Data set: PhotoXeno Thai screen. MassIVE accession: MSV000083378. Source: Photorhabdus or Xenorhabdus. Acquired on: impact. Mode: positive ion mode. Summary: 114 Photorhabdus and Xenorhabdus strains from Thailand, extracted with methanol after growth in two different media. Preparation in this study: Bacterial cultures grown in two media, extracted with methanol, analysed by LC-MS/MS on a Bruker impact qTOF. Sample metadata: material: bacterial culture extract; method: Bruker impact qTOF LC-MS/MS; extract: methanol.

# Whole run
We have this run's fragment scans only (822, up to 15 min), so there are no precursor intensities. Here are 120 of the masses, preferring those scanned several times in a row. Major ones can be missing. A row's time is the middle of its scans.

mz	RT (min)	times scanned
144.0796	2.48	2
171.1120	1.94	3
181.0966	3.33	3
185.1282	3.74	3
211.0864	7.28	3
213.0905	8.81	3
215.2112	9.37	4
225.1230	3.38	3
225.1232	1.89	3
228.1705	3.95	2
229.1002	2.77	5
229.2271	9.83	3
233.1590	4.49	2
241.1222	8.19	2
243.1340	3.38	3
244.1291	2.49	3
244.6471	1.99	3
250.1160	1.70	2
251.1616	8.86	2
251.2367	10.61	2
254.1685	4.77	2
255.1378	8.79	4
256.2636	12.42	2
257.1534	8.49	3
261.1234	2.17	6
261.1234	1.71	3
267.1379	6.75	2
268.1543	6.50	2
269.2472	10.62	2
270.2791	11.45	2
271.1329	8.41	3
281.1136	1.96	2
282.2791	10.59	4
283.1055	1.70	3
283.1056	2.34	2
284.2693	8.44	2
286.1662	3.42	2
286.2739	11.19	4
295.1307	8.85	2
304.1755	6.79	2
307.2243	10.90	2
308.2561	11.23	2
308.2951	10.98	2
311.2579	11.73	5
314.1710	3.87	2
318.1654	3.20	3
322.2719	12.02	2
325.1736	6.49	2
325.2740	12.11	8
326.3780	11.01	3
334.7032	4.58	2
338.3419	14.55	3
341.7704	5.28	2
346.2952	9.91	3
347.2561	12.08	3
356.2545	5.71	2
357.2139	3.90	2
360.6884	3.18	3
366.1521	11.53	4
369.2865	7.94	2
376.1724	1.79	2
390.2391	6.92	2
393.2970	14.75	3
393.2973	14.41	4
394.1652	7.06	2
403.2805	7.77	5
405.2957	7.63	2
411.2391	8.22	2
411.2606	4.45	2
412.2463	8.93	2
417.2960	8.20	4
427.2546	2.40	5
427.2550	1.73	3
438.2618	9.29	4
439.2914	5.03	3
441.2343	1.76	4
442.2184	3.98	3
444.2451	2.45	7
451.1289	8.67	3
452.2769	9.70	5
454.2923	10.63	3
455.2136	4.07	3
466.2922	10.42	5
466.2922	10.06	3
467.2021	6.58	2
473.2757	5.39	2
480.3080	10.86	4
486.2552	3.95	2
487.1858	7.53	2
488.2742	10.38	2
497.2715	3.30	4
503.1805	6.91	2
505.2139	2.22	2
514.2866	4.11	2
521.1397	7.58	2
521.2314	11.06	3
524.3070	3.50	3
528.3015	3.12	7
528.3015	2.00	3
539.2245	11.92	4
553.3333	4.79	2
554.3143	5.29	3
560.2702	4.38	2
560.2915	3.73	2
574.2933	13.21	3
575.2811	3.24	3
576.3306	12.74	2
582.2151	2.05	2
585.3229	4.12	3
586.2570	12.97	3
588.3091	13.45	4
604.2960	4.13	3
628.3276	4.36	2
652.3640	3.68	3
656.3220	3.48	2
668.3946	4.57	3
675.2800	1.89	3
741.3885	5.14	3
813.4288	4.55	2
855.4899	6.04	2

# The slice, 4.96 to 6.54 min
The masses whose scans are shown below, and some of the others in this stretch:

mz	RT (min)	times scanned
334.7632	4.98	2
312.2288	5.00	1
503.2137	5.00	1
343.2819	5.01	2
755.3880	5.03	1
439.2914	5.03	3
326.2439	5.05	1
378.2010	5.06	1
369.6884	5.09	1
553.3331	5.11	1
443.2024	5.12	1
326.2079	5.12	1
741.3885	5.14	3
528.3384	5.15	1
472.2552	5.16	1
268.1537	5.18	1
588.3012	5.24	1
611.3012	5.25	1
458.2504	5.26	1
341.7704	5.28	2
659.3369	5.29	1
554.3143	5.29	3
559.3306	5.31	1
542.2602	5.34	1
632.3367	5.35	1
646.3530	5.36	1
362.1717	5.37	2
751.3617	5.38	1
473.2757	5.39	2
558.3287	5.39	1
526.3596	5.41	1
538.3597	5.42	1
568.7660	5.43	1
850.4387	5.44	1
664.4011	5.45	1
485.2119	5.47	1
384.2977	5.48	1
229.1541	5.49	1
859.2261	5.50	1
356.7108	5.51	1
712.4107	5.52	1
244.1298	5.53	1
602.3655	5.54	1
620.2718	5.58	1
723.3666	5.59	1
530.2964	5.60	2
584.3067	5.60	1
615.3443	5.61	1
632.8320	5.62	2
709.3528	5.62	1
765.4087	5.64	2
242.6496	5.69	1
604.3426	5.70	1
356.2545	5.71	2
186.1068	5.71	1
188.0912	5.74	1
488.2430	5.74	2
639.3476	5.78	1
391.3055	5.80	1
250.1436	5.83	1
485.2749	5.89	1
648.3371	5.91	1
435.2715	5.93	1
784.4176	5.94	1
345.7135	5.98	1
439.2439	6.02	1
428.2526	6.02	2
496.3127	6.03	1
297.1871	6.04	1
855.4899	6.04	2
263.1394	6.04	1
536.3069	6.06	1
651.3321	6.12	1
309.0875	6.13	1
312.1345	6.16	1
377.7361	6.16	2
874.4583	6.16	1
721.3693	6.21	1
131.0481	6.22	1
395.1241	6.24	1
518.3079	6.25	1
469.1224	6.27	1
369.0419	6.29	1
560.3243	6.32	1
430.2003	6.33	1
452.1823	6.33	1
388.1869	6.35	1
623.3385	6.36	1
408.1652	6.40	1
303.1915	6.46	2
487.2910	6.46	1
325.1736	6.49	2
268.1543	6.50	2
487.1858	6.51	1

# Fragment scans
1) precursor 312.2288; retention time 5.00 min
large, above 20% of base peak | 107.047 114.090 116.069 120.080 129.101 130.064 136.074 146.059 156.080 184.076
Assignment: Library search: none. Formula: undetermined. Fragments with one fitting formula: 116.069 C5H10NO2+.

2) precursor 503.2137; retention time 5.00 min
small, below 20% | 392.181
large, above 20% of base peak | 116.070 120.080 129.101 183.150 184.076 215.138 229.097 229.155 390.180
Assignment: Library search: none. Formula: undetermined. Fragments with one fitting formula: 116.070 C5H10NO2+.

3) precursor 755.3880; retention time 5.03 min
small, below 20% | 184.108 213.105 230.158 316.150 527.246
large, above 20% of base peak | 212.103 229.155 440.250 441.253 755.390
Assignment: Ion C33H55N8O12+, likely [M+H]+ of C33H54N8O12; structure open.
Fragment ions:
  755.390 C33H55N8O12+ (precursor)
  212.103 C9H14N3O3+
  184.108 C8H14N3O2+

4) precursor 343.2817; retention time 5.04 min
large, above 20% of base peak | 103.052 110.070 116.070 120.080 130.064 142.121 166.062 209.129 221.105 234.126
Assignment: Best ion formula, uncertain: C16H35N6O2+. A better scan would help confirm this.
Fragment ions:
  166.062 C7H8N3O2+
  142.121 C8H16NO+
  130.064 C9H8N+
  116.070 C5H10NO2+
  110.070 C5H8N3+
  103.052 C8H7+

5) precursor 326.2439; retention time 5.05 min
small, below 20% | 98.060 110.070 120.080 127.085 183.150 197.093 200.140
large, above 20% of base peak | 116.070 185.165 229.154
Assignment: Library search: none. Formula: undetermined. Fragments with one fitting formula: 116.070 C5H10NO2+.

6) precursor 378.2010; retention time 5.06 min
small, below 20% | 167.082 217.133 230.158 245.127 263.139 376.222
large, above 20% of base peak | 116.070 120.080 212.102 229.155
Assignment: Best ion formula, uncertain: C19H28N3O5+. A better scan would help confirm this.
Fragment ions:
  263.139 C14H19N2O3+
  245.127 C14H17N2O2+
  217.133 C13H17N2O+
  212.102 C9H14N3O3+
  167.082 C8H11N2O2+
  116.070 C5H10NO2+

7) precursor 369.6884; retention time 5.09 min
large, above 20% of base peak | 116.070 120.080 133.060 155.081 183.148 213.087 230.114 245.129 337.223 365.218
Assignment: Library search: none. Formula: undetermined. Fragments with one fitting formula: 116.070 C5H10NO2+.

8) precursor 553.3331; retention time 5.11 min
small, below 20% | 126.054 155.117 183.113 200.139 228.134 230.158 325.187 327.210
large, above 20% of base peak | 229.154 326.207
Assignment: [M+H]+ of C26H44N6O7; a weak lead is CCC(C)C(NC(=O)C(N)CC(N)=O)C(=O)N1CCCC1C(=O)N1CCCC1C(=O)NC(CC(C)C)C(=O)O or something close to it. Class: Polypeptides. A better scan would help confirm this.
Fragment ions:
  229.154 C11H21N2O3+
  228.134 C10H18N3O3+
  200.139 C9H18N3O2+

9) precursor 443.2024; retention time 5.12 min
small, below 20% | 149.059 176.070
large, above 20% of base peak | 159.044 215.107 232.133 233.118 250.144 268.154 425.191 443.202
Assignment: [M+H]+ of C20H30N2O9, probably Amicoumacin B, CC(C)CC(NC(=O)C(O)C(O)C(N)CC(=O)O)C(O)Cc1cccc(O)c1C(=O)O. Class: Carboxylic acids and derivatives.
Fragment ions:
  443.202 C20H31N2O9+ (precursor)
  425.191 C20H29N2O8+ loss of H2O
  268.154 C14H22NO4+ (*NC(CC(C)C)C(O)Cc1cccc(O)c1C(=O)O)
  250.144 C14H20NO3+
  233.118 C14H17O3+
  232.133 C14H18NO2+
  215.107 C14H15O2+
  176.070 C10H10NO2+
  159.044 C10H7O2+
  149.059 C9H9O2+
Structure candidates for C20H30N2O9 [M+H]+, most likely first:
  Amicoumacin B, CC(C)CC(NC(=O)C(O)C(O)C(N)CC(=O)O)C(O)Cc1cccc(O)c1C(=O)O (0.74)
  something else (0.26)

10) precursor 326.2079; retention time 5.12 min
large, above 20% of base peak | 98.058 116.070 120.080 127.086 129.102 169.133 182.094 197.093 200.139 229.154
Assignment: Best ion formula, uncertain: C16H28N3O4+. A better scan would help confirm this.
Fragment ions:
  229.154 C11H21N2O3+ loss of C5H7NO
  200.139 C9H18N3O2+
  182.094 C13H12N+
  169.133 C9H17N2O+
  129.102 C6H13N2O+
  127.086 C6H11N2O+
  116.070 C5H10NO2+
  98.058 C5H8NO+

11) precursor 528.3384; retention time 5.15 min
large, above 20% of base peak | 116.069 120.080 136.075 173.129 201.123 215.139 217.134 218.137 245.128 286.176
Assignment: Ion C25H46N5O7+, likely [M+H]+ of C25H45N5O7; structure open.
Fragment ions:
  217.134 C13H17N2O+
  215.139 C10H19N2O3+
  201.123 C9H17N2O3+
  173.129 C8H17N2O2+
  136.075 C8H10NO+
  116.069 C5H10NO2+

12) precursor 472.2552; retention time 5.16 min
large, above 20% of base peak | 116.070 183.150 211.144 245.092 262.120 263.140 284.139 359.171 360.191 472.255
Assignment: Ion C24H34N5O5+, likely [M+H]+ of C24H33N5O5; structure open. A better scan would help confirm this.
Fragment ions:
  472.255 C24H34N5O5+ (precursor)
  360.191 C19H26N3O4+
  211.144 C11H19N2O2+
  183.150 C10H19N2O+
  116.070 C5H10NO2+

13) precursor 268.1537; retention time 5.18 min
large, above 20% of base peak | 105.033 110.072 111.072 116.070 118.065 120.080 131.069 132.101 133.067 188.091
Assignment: Ion C14H22NO4+, likely [M+H]+ of C14H21NO4; structure open. A better scan would help confirm this.
Fragment ions:
  188.091 C8H14NO4+ loss of C6H8
  132.101 C6H14NO2+
  131.069 C6H11O3+
  118.065 C8H8N+
  116.070 C5H10NO2+
  105.033 C7H5O+

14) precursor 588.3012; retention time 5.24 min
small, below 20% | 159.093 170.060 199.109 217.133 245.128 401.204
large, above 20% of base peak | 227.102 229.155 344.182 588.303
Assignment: Ion C29H42N5O8+, likely [M+H]+ of C29H41N5O8; structure open. Class: Polypeptides. A better scan would help confirm this.
Fragment ions:
  588.303 C29H42N5O8+ (precursor)
  245.128 C14H17N2O2+
  227.102 C10H15N2O4+
  217.133 C13H17N2O+
  170.060 C11H8NO+
  159.093 C10H11N2+
Structure candidates for C29H41N5O8 [M+H]+, most likely first:
  CC(C)C(NC(=O)C(CCC(=O)O)NC(=O)C1CCCN1C(=O)C(Cc1ccccc1)NC(=O)C1CCCN1)C(=O)O (in silico) (0.16)
  something else (0.84)

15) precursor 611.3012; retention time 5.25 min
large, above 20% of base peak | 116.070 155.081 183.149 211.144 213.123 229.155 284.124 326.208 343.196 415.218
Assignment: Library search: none. Formula: undetermined. Fragments with one fitting formula: 116.070 C5H10NO2+.

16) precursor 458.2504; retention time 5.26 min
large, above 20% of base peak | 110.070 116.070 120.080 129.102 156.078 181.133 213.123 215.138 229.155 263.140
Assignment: Best ion formula, uncertain: C22H32N7O4+. A better scan would help confirm this.
Fragment ions:
  229.155 C11H21N2O3+
  215.138 C10H19N2O3+
  213.123 C10H17N2O3+
  181.133 C10H17N2O+
  156.078 C11H10N+
  129.102 C6H13N2O+
  116.070 C5H10NO2+
  110.070 C5H8N3+

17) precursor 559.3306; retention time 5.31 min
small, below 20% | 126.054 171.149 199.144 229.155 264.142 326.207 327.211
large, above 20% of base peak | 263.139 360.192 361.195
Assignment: [M+H]+ of C29H43N5O6; a weak lead is CC(C)C(N)C(=O)NC(C(=O)N1CCCC1C(=O)N1CCCC1C(=O)NC(Cc1ccccc1)C(=O)O)C(C)C or something close to it. The selected precursor is its M+1 isotope peak.

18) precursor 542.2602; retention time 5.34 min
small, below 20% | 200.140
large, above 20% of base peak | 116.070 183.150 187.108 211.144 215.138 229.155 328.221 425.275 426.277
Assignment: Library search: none. Formula: undetermined. Fragments with one fitting formula: 116.070 C5H10NO2+.

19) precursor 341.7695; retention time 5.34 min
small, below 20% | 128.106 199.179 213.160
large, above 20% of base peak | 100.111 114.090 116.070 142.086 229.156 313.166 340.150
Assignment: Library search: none. Formula: undetermined. Fragments with one fitting formula: 116.070 C5H10NO2+, 100.111 C6H14N+.

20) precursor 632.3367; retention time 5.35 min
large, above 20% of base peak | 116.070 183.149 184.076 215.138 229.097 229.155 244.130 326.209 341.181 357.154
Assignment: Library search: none. Formula: undetermined. Fragments with one fitting formula: 116.070 C5H10NO2+.

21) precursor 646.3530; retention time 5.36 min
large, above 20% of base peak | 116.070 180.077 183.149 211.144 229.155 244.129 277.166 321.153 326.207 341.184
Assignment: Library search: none. Formula: undetermined. Fragments with one fitting formula: 116.070 C5H10NO2+.

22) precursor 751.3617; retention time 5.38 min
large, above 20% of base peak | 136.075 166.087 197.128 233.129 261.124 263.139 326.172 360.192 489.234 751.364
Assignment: Likely CC(C)C(NC(=O)C1CCCN1C(=O)C(N)Cc1ccc(O)cc1)C(=O)NC(CCC(=O)O)C(=O)N1CCCC1C(=O)NC(Cc1ccccc1)C(=O)O or a close isomer (C38H50N6O10, [M+H]+). Class: Carboxylic acids and derivatives.
Fragment ions:
  751.364 C38H51N6O10+ (precursor)
  197.128 C10H17N2O2+
  166.087 C9H12NO2+
  136.075 C8H10NO+

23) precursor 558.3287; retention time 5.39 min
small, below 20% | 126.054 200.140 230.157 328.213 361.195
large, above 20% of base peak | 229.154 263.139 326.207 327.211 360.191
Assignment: Likely CC(C)C(N)C(=O)NC(C(=O)N1CCCC1C(=O)N1CCCC1C(=O)NC(Cc1ccccc1)C(=O)O)C(C)C or a close isomer (C29H43N5O6, [M+H]+). Class: Polypeptides. A better scan would help confirm this.
Fragment ions:
  360.191 C19H26N3O4+
  229.154 C11H21N2O3+
  126.054 C6H8NO2+

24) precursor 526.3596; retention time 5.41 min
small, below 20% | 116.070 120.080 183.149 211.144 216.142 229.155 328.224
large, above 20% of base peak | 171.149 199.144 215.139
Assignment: Ion C26H48N5O6+, likely [M+H]+ of C26H47N5O6; structure open.
Fragment ions:
  328.224 C16H30N3O4+
  215.139 C10H19N2O3+
  211.144 C11H19N2O2+
  199.144 C10H19N2O2+
  183.149 C10H19N2O+
  171.149 C9H19N2O+
  116.070 C5H10NO2+

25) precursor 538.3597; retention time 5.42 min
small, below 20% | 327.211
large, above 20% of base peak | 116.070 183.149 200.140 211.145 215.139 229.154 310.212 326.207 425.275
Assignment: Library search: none. Formula: undetermined. Fragments with one fitting formula: 116.070 C5H10NO2+.

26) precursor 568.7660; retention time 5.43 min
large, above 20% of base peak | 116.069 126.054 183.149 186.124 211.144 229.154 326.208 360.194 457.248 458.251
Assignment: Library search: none. Formula: undetermined. Fragments with one fitting formula: 116.069 C5H10NO2+.

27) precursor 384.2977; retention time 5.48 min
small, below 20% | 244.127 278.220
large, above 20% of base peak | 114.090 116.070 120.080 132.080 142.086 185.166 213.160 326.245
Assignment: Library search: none. Formula candidates: C24H38N3O+ 0.23. Fragments with one fitting formula: 116.070 C5H10NO2+.

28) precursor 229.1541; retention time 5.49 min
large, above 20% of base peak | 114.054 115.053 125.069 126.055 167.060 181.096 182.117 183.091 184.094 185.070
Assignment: Best ion formula, uncertain: C11H21N2O3+. May be an in-source fragment.
Fragment ions:
  182.117 C10H16NO2+ loss of CH5NO
  181.096 C9H13N2O2+
  126.055 C6H8NO2+
  125.069 C6H9N2O+
  115.053 C9H7+
  114.054 C5H8NO2+

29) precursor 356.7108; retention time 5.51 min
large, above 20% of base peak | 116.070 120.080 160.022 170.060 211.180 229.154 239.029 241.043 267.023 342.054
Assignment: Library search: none. Formula: undetermined. Fragments with one fitting formula: 116.070 C5H10NO2+.

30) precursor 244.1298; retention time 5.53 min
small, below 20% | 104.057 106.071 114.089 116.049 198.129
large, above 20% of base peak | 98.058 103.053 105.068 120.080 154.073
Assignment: Best ion formula, uncertain: C15H18NO2+. A better scan would help confirm this.
Fragment ions:
  198.129 C14H16N+ loss of CH2O2
  116.049 C8H6N+
  114.089 C6H12NO+
  105.068 C8H9+
  103.053 C8H7+
  98.058 C5H8NO+

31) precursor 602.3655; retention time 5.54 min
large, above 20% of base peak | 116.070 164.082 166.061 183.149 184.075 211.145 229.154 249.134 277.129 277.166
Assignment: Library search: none. Formula: undetermined. Fragments with one fitting formula: 116.070 C5H10NO2+.

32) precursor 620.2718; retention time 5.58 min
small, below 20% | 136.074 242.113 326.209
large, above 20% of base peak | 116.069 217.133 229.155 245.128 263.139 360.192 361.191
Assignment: Ion C29H42N5O8S+, likely [M+H]+ of C29H41N5O8S; structure open. Class: Polypeptides.
Fragment ions:
  229.155 C11H21N2O3+
  136.074 C8H10NO+
  116.069 C5H10NO2+
Structure candidates for C29H41N5O8S [M+H]+, most likely first:
  CSCCC(NC(=O)C(N)CCC(=O)O)C(=O)N1CCCC1C(=O)NC(Cc1ccccc1)C(=O)N1CCCC1C(=O)O (in silico) (0.21)
  something else (0.79)

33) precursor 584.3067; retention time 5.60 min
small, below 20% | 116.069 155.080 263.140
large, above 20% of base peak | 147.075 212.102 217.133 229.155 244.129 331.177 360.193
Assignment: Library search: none. Formula: undetermined. Fragments with one fitting formula: 116.069 C5H10NO2+.

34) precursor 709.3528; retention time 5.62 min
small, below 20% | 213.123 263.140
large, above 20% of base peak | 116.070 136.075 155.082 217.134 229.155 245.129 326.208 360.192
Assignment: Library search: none. Formula: undetermined. Fragments with one fitting formula: 116.070 C5H10NO2+.

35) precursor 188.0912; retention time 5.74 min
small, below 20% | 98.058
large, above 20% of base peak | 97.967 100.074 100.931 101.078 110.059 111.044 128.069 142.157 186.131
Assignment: Ion C8H14NO4+, likely [M+H]+ of C8H13NO4; structure open.
Fragment ions:
  128.069 C6H10NO2+ loss of C2H4O2
  111.044 C6H7O2+ loss of C2H7NO2
  110.059 C6H8NO+ loss of C2H6O3
  100.074 C5H10NO+ loss of C3H4O3
  98.058 C5H8NO+ loss of C3H6O3

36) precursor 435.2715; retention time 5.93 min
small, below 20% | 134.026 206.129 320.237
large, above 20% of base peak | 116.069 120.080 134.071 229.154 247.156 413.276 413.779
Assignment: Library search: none. Formula: undetermined. Fragments with one fitting formula: 116.069 C5H10NO2+.

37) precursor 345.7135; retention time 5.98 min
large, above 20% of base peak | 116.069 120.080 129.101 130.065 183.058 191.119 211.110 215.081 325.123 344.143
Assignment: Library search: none. Formula: undetermined. Fragments with one fitting formula: 116.069 C5H10NO2+.

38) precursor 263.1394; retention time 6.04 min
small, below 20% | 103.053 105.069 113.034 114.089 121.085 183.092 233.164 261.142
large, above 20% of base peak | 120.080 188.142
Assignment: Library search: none. Formula candidates: C11H23N2O3S+ 0.16; C14H19N2O3+ 0.12.

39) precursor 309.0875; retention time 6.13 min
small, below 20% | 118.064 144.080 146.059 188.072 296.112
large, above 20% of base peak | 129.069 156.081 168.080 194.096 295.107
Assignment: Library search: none. Formula: undetermined.

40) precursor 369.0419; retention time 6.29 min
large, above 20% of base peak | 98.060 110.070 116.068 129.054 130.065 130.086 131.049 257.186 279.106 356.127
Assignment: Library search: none. Formula candidates: C11H14KN4O8+ 0.08. Fragments with one fitting formula: 116.068 C5H10NO2+.

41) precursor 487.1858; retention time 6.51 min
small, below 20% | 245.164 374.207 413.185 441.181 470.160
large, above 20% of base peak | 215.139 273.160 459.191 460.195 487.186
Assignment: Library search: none. Formula candidates: C25H31N2O6S+ 0.38; C21H31N2O11+ 0.16; C19H32N2NaO11+ 0.14. Neutral losses: NH3 to 470.160, CO to 459.191, CH2O2 to 441.181, C2H2O3 to 413.185.

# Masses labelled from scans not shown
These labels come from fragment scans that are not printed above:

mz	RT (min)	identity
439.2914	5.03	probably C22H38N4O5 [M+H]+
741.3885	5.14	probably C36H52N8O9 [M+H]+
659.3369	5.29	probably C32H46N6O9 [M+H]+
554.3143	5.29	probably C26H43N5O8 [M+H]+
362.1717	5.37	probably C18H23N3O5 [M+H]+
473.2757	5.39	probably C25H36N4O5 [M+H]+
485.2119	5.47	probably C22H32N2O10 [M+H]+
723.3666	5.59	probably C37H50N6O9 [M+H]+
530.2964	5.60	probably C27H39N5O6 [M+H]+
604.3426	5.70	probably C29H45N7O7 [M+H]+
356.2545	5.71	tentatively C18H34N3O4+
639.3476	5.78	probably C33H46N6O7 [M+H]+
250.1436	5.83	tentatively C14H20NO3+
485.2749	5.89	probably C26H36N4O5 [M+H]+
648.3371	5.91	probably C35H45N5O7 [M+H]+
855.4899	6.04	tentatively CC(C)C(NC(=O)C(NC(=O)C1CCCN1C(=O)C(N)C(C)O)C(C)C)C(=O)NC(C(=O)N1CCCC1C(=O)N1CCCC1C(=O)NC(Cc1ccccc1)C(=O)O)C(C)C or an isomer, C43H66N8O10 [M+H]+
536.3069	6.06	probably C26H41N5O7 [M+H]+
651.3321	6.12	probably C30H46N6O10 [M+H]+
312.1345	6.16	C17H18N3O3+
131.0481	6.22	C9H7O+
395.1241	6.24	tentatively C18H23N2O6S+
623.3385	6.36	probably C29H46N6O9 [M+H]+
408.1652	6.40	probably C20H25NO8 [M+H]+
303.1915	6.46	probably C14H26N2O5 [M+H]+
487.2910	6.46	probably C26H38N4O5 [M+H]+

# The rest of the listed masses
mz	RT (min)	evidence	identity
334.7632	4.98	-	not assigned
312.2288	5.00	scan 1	not assigned
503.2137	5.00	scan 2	not assigned
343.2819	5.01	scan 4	tentatively C16H35N6O2+
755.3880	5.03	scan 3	probably C33H54N8O12 [M+H]+
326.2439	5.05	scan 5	not assigned
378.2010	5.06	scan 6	tentatively C19H28N3O5+
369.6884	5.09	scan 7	not assigned
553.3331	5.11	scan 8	tentatively CCC(C)C(NC(=O)C(N)CC(N)=O)C(=O)N1CCCC1C(=O)N1CCCC1C(=O)NC(CC(C)C)C(=O)O or an isomer, C26H44N6O7 [M+H]+
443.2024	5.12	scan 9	likely Amicoumacin B, C20H30N2O9 [M+H]+
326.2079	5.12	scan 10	tentatively C16H28N3O4+
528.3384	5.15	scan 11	probably C25H45N5O7 [M+H]+
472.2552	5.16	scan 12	probably C24H33N5O5 [M+H]+
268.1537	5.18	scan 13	probably C14H21NO4 [M+H]+
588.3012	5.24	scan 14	probably C29H41N5O8 [M+H]+
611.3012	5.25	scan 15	not assigned
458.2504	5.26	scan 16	tentatively C22H32N7O4+
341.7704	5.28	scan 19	not assigned
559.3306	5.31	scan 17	perhaps an isotope peak of C29H44N5O6+
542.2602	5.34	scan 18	not assigned
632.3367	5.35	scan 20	not assigned
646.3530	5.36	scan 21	not assigned
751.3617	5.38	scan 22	likely CC(C)C(NC(=O)C1CCCN1C(=O)C(N)Cc1ccc(O)cc1)C(=O)NC(CCC(=O)O)C(=O)N1CCCC1C(=O)NC(Cc1ccccc1)C(=O)O or an isomer, C38H50N6O10 [M+H]+
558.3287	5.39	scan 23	likely CC(C)C(N)C(=O)NC(C(=O)N1CCCC1C(=O)N1CCCC1C(=O)NC(Cc1ccccc1)C(=O)O)C(C)C or an isomer, C29H43N5O6 [M+H]+
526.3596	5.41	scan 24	probably C26H47N5O6 [M+H]+
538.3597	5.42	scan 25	not assigned
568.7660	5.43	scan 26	not assigned
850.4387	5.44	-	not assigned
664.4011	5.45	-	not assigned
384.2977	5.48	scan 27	not assigned
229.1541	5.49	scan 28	tentatively C11H21N2O3+
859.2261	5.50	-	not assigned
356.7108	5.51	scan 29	not assigned
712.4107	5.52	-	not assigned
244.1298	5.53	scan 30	tentatively C15H18NO2+
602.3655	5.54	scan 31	not assigned
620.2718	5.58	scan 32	probably C29H41N5O8S [M+H]+
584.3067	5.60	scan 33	not assigned
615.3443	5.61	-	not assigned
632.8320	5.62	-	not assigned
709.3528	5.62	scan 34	not assigned
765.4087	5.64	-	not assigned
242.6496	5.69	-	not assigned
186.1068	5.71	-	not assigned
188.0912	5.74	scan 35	probably C8H13NO4 [M+H]+
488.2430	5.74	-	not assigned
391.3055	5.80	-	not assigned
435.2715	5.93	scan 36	not assigned
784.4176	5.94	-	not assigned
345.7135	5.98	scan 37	not assigned
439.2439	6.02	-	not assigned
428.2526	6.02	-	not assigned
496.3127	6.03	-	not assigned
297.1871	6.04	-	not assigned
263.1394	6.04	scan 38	not assigned
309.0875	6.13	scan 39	not assigned
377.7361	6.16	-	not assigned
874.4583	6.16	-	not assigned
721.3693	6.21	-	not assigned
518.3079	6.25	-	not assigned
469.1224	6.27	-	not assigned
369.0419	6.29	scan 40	not assigned
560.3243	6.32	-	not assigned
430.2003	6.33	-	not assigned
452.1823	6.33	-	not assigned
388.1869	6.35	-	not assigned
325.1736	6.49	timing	probably [M+Na]+ of the molecule that gives 303.1915 (C14H26N2O5)
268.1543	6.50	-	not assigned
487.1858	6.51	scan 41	not assigned

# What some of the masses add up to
- At 6.46 min, 2 masses probably come from one molecule, C14H26N2O5: 303.1915 [M+H]+ and 325.1736 [M+Na]+.